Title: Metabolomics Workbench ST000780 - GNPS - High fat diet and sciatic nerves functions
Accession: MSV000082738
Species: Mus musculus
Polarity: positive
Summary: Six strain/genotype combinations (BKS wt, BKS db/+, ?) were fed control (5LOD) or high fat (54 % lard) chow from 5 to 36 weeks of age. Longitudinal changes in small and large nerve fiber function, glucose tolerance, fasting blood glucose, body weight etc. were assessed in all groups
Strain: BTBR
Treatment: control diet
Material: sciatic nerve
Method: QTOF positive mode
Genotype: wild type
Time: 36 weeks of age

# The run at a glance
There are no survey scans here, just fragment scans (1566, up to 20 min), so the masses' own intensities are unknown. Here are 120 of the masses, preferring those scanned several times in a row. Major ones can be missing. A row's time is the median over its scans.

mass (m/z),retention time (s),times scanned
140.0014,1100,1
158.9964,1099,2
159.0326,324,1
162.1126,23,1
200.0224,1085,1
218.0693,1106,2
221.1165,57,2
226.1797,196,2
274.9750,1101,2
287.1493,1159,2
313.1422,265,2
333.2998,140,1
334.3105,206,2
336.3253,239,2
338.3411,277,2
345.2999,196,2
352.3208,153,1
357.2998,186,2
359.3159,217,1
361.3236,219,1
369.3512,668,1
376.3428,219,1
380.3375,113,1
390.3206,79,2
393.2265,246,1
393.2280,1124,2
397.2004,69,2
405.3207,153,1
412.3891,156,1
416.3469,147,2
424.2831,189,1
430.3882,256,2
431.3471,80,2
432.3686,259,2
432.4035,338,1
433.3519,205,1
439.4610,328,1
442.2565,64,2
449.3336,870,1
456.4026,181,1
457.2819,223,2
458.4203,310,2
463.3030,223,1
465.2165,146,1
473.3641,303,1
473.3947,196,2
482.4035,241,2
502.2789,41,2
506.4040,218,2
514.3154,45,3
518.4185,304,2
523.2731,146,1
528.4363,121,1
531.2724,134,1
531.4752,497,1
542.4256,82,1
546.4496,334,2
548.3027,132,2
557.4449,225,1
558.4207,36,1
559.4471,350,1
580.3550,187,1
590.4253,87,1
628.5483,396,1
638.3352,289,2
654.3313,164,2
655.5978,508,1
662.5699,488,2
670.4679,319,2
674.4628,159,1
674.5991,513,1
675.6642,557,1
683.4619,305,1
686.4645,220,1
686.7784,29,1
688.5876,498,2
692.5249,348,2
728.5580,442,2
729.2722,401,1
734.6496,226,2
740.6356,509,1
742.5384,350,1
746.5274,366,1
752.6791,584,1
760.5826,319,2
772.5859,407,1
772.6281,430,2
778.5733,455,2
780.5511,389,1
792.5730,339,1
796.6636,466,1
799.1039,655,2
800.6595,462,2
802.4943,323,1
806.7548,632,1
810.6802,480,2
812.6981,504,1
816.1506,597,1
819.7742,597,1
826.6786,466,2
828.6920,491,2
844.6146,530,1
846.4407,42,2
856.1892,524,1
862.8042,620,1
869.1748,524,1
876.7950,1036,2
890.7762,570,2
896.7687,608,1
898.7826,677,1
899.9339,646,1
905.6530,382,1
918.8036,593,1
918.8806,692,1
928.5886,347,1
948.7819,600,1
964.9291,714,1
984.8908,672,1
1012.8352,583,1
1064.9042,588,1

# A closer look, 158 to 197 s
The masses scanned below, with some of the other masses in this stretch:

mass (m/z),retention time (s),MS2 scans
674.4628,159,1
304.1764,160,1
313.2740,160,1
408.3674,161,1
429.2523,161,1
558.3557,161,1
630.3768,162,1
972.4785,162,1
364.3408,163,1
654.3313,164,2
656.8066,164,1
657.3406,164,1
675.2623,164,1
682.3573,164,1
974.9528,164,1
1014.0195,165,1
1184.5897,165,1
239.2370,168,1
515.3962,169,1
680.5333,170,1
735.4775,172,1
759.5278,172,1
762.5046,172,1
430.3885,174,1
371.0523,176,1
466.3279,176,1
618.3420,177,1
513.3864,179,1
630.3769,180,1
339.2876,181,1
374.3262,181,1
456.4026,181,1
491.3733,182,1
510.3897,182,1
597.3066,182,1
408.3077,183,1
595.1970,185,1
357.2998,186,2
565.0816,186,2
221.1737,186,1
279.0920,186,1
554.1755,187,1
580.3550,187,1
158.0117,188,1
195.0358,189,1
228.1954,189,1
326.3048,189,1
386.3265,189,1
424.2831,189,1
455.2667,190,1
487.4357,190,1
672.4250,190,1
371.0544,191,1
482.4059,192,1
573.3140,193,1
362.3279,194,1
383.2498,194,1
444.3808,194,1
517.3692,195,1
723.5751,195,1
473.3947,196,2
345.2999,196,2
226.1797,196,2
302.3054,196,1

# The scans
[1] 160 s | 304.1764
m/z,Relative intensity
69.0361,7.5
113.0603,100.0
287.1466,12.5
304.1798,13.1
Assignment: [M+NH4]+ of C14H22O6; a weak lead is C=C(C)C(=O)OCCOCCOCCOC(=O)C(=C)C or something close to it. Likely class: Carboxylic acids and derivatives.
Possible structures for C14H22O6 [M+NH4]+ (probability):
C=C(C)C(=O)OCCOCCOCCOC(=O)C(=C)C, p=0.47
none of these, p=0.53

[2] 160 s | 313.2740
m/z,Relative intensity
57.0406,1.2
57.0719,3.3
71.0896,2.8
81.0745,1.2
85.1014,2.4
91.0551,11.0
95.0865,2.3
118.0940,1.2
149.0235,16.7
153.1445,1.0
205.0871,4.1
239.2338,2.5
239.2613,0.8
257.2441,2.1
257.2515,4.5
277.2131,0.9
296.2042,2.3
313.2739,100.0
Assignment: Fragments with one fitting formula: 95.0865 C7H11+, 91.0551 C7H7+, 85.1014 C6H13+. Commonly read as 91.0551 (benzyl or tropylium), though other structures fit. No confident formula. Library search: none.

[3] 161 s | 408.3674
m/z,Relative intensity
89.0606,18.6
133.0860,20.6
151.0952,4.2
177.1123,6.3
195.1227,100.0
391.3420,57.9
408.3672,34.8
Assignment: Neutral losses: NH3 to 391.3420. [M+NH4]+ of C22H46O5; a weak lead is 2-[2-[2-(2-tetradecoxyethoxy)ethoxy]ethoxy]ethanol, CCCCCCCCCCCCCCOCCOCCOCCOCCO or something close to it. Likely class: Organooxygen compounds.

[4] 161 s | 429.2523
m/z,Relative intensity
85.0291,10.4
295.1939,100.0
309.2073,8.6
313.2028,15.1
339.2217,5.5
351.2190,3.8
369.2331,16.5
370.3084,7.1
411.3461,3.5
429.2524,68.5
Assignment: Neutral losses: C2H4O2 to 369.2331. Fragments with one fitting formula: 85.0291 C4H5O2+. No confident formula. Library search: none.

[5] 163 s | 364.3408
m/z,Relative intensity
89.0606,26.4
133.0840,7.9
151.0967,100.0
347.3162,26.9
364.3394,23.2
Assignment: Neutral losses: NH3 to 347.3162. [M+NH4]+ of C20H42O4; a weak lead is 2-[2-(2-tetradecoxyethoxy)ethoxy]ethanol, CCCCCCCCCCCCCCOCCOCCOCCO or something close to it. Likely class: Organooxygen compounds.

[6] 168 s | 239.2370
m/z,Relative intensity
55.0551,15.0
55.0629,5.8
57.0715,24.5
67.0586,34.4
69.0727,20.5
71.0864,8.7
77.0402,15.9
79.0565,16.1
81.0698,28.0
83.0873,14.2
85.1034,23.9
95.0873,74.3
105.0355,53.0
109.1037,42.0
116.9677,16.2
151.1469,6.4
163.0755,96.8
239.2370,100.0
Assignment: Ion formula C16H31O+; adduct and structure open. This scan alone may not settle the call. Much of the strong signal is not assigned to this ion.

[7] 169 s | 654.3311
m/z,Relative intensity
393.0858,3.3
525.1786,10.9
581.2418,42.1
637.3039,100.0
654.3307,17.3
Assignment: Tentatively CC(C)(C)c1ccc(OP2(=O)OCC3(CO2)COP(=O)(Oc2ccc(C(C)(C)C)cc2C(C)(C)C)OC3)c(C(C)(C)C)c1 (C33H50O8P2, [M+NH4]+).
Possible structures for C33H50O8P2 [M+NH4]+ (probability):
CC(C)(C)c1ccc(OP2(=O)OCC3(CO2)COP(=O)(Oc2ccc(C(C)(C)C)cc2C(C)(C)C)OC3)c(C(C)(C)C)c1, p=0.63
none of these, p=0.37

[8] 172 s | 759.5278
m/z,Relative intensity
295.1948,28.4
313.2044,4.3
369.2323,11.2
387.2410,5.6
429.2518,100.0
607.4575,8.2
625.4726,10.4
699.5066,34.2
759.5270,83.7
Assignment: Neutral losses: C2H4O2 to 699.5066. Candidate ion formulas, none certain: C40H76N2O9P+, score 0.10. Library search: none.

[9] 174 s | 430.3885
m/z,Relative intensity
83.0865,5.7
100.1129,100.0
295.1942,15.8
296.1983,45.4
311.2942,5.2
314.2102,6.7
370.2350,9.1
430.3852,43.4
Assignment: Fragments with one fitting formula: 100.1129 C6H14N+, 83.0865 C6H11+. No confident formula. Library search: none.

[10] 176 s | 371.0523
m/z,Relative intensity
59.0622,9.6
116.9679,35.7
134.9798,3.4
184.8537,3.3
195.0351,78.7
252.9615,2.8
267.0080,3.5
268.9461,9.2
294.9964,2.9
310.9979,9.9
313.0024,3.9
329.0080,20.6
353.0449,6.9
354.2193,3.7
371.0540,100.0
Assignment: Likely metal adduct ion. This scan alone may not settle the call.

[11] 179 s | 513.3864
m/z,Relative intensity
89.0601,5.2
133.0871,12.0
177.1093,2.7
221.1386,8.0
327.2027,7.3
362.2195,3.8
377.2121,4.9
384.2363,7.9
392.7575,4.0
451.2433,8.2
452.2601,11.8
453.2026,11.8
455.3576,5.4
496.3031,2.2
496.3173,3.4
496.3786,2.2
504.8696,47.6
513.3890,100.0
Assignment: Fragments with one fitting formula: 133.0871 C6H13O3+, 89.0601 C4H9O2+. Commonly read as 133.0871 (polyethylene glycol unit), though other structures fit. No confident formula. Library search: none.

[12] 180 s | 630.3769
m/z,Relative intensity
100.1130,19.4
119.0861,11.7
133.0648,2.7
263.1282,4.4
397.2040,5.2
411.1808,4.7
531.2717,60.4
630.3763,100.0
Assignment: Fragments with one fitting formula: 119.0861 C9H11+, 100.1130 C6H14N+. Candidate ion formulas, none certain: C32H57NO9P+, score 0.29. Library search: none.

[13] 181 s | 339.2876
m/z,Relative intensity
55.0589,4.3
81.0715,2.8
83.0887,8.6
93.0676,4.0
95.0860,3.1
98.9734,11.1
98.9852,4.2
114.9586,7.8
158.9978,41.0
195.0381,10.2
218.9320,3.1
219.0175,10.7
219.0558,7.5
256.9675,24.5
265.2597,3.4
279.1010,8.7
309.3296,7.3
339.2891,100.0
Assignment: Fragments with one fitting formula: 95.0860 C7H11+. No confident formula. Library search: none.

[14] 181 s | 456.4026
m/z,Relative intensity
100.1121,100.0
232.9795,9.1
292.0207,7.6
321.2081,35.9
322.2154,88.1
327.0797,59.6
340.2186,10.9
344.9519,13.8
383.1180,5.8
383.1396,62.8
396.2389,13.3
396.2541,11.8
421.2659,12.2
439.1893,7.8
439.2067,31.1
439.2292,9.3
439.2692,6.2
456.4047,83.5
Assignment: Fragments with one fitting formula: 100.1121 C6H14N+. No confident formula. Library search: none.

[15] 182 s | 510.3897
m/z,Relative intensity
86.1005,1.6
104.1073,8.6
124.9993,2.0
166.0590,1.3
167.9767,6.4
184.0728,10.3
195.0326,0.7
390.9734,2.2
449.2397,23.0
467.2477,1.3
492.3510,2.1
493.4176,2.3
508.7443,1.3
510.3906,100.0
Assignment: Ion formula C26H57NO6P+; adduct and structure open.

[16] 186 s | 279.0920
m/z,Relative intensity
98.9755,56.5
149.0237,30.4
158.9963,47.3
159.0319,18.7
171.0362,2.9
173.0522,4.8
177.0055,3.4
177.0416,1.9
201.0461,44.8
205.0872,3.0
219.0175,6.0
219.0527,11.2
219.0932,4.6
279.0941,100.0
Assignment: Neutral losses: C6H6 to 201.0461. Ion formula C18H16OP+; adduct and structure open. Much of the strong signal is not assigned to this ion.

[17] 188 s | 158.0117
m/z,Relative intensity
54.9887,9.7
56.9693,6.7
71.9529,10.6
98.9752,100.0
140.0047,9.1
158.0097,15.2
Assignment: Likely inorganic or metal-containing ion.

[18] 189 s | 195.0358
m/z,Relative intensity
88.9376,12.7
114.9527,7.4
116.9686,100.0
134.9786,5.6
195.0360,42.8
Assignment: Likely inorganic or metal-containing ion.

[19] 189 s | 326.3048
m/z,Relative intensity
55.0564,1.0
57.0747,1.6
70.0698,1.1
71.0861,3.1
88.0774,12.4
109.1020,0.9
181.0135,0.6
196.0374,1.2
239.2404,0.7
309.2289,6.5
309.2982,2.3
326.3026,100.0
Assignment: Fragments with one fitting formula: 109.1020 C8H13+, 71.0861 C5H11+. No confident formula. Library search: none.

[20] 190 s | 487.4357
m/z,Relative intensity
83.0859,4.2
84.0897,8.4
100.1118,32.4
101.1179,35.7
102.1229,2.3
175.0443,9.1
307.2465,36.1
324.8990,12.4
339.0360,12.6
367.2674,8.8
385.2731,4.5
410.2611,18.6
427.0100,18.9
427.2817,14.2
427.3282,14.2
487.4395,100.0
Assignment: Fragments with one fitting formula: 100.1118 C6H14N+, 83.0859 C6H11+. No confident formula. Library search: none.

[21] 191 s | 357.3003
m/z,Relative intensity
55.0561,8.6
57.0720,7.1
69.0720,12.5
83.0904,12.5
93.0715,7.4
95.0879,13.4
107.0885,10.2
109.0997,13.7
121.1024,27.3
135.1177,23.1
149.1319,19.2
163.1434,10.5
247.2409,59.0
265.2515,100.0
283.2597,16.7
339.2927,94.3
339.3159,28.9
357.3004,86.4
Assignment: Neutral losses: H2O to 339.2927. Ion formula C21H41O4+; adduct and structure open. This scan alone may not settle the call.

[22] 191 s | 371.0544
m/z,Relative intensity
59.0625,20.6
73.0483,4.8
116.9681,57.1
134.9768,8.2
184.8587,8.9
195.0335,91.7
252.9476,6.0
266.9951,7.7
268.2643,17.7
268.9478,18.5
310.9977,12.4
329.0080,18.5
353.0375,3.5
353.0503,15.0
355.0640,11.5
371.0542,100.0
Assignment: Likely metal adduct ion. This scan alone may not settle the call.

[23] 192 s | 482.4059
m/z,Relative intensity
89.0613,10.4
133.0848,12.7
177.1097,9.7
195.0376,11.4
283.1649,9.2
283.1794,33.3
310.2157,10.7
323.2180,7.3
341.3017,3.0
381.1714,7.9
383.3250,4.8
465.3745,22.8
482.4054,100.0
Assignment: Ion formula C25H56NO7+; adduct and structure open. This scan alone may not settle the call.

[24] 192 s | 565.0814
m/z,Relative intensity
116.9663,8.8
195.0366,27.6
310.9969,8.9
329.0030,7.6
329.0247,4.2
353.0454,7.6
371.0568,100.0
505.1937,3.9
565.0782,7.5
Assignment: Candidate ion formulas, none certain: C16H27N2O16P2+, score 0.27. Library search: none.

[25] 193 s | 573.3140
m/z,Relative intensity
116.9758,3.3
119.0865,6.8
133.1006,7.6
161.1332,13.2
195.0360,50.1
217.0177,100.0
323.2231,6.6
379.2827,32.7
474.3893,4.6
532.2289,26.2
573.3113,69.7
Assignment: Fragments with one fitting formula: 161.1332 C12H17+, 119.0865 C9H11+. No confident formula. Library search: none.

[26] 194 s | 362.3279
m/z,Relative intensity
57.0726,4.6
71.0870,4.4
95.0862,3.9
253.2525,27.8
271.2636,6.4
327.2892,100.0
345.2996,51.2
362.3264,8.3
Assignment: Probably MG 17:0, C20H40O4, as [M+NH4]+.

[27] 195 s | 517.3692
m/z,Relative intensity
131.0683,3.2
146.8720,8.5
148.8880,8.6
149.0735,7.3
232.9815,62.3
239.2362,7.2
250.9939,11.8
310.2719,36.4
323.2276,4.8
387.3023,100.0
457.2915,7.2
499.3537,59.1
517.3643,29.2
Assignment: Tentative composition C27H53N2O5S+. This scan alone may not settle the call.

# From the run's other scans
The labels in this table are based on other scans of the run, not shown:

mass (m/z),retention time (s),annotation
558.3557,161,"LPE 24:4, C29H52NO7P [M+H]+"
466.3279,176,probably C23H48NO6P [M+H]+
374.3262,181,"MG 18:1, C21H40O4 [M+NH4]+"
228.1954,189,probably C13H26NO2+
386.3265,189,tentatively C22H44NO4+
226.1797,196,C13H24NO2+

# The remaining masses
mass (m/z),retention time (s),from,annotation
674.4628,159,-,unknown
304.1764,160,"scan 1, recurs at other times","tentatively C=C(C)C(=O)OCCOCCOCCOC(=O)C(=C)C or an isomer, C14H22O6 [M+NH4]+, usually a lab contaminant (perhaps background, or a peak's tail)"
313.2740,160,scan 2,unknown
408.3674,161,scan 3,"tentatively 2-[2-[2-(2-tetradecoxyethoxy)ethoxy]ethoxy]ethanol or an isomer, C22H46O5 [M+NH4]+, usually a lab contaminant"
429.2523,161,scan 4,unknown
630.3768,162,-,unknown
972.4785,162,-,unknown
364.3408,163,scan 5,"tentatively 2-[2-(2-tetradecoxyethoxy)ethoxy]ethanol or an isomer, C20H42O4 [M+NH4]+, usually a lab contaminant"
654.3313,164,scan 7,"tentatively CC(C)(C)c1ccc(OP2(=O)OCC3(CO2)COP(=O)(Oc2ccc(C(C)(C)C)cc2C(C)(C)C)OC3)c(C(C)(C)C)c1, C33H50O8P2 [M+NH4]+, usually a lab contaminant"
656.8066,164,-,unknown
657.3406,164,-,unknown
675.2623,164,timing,"probably [M+K]+ of the molecule that gives 654.3313 (C33H50O8P2), usually a lab contaminant"
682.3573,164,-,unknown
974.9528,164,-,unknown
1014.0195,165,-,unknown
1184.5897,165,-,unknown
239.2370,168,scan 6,probably C16H31O+ (the spectrum may be mixed)
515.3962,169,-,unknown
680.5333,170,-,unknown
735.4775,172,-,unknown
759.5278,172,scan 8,unknown
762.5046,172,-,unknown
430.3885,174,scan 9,unknown
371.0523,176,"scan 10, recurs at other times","probably a metal adduct ion (perhaps background, or a peak's tail)"
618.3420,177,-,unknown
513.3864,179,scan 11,unknown
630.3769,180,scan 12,unknown
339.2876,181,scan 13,unknown
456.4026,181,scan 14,unknown
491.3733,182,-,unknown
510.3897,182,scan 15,probably C26H57NO6P+
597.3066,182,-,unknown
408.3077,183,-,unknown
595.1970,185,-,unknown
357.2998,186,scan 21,probably C21H41O4+
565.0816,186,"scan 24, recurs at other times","unknown (perhaps background, or a peak's tail)"
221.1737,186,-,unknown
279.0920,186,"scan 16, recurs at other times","probably C18H16OP+ (the spectrum may be mixed) (perhaps background, or a peak's tail)"
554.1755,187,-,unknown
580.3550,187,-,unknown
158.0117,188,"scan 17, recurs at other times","probably an inorganic or metal-containing ion (perhaps background, or a peak's tail)"
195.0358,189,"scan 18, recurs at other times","probably an inorganic or metal-containing ion (perhaps background, or a peak's tail)"
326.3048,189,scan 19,unknown
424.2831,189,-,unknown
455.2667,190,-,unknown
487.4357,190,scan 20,unknown
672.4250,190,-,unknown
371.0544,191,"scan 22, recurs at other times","probably a metal adduct ion (perhaps background, or a peak's tail)"
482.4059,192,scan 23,probably C25H56NO7+
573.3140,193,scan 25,unknown
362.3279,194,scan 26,"likely MG 17:0, C20H40O4 [M+NH4]+"
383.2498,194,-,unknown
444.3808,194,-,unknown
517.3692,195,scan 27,tentatively C27H53N2O5S+
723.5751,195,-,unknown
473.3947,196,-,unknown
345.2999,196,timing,probably [M+H]+ of the molecule that gives 362.3279 (likely MG 17:0)
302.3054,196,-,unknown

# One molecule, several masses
- At 164 s, 2 masses probably come from one molecule, tentatively CC(C)(C)c1ccc(OP2(=O)OCC3(CO2)COP(=O)(Oc2ccc(C(C)(C)C)cc2C(C)(C)C)OC3)c(C(C)(C)C)c1 (C33H50O8P2), usually a lab contaminant: 654.3313 [M+NH4]+ and 675.2623 [M+K]+.
- At 194 s, 2 masses probably come from one molecule, likely MG 17:0 (C20H40O4): 362.3279 [M+NH4]+ and 345.2999 [M+H]+.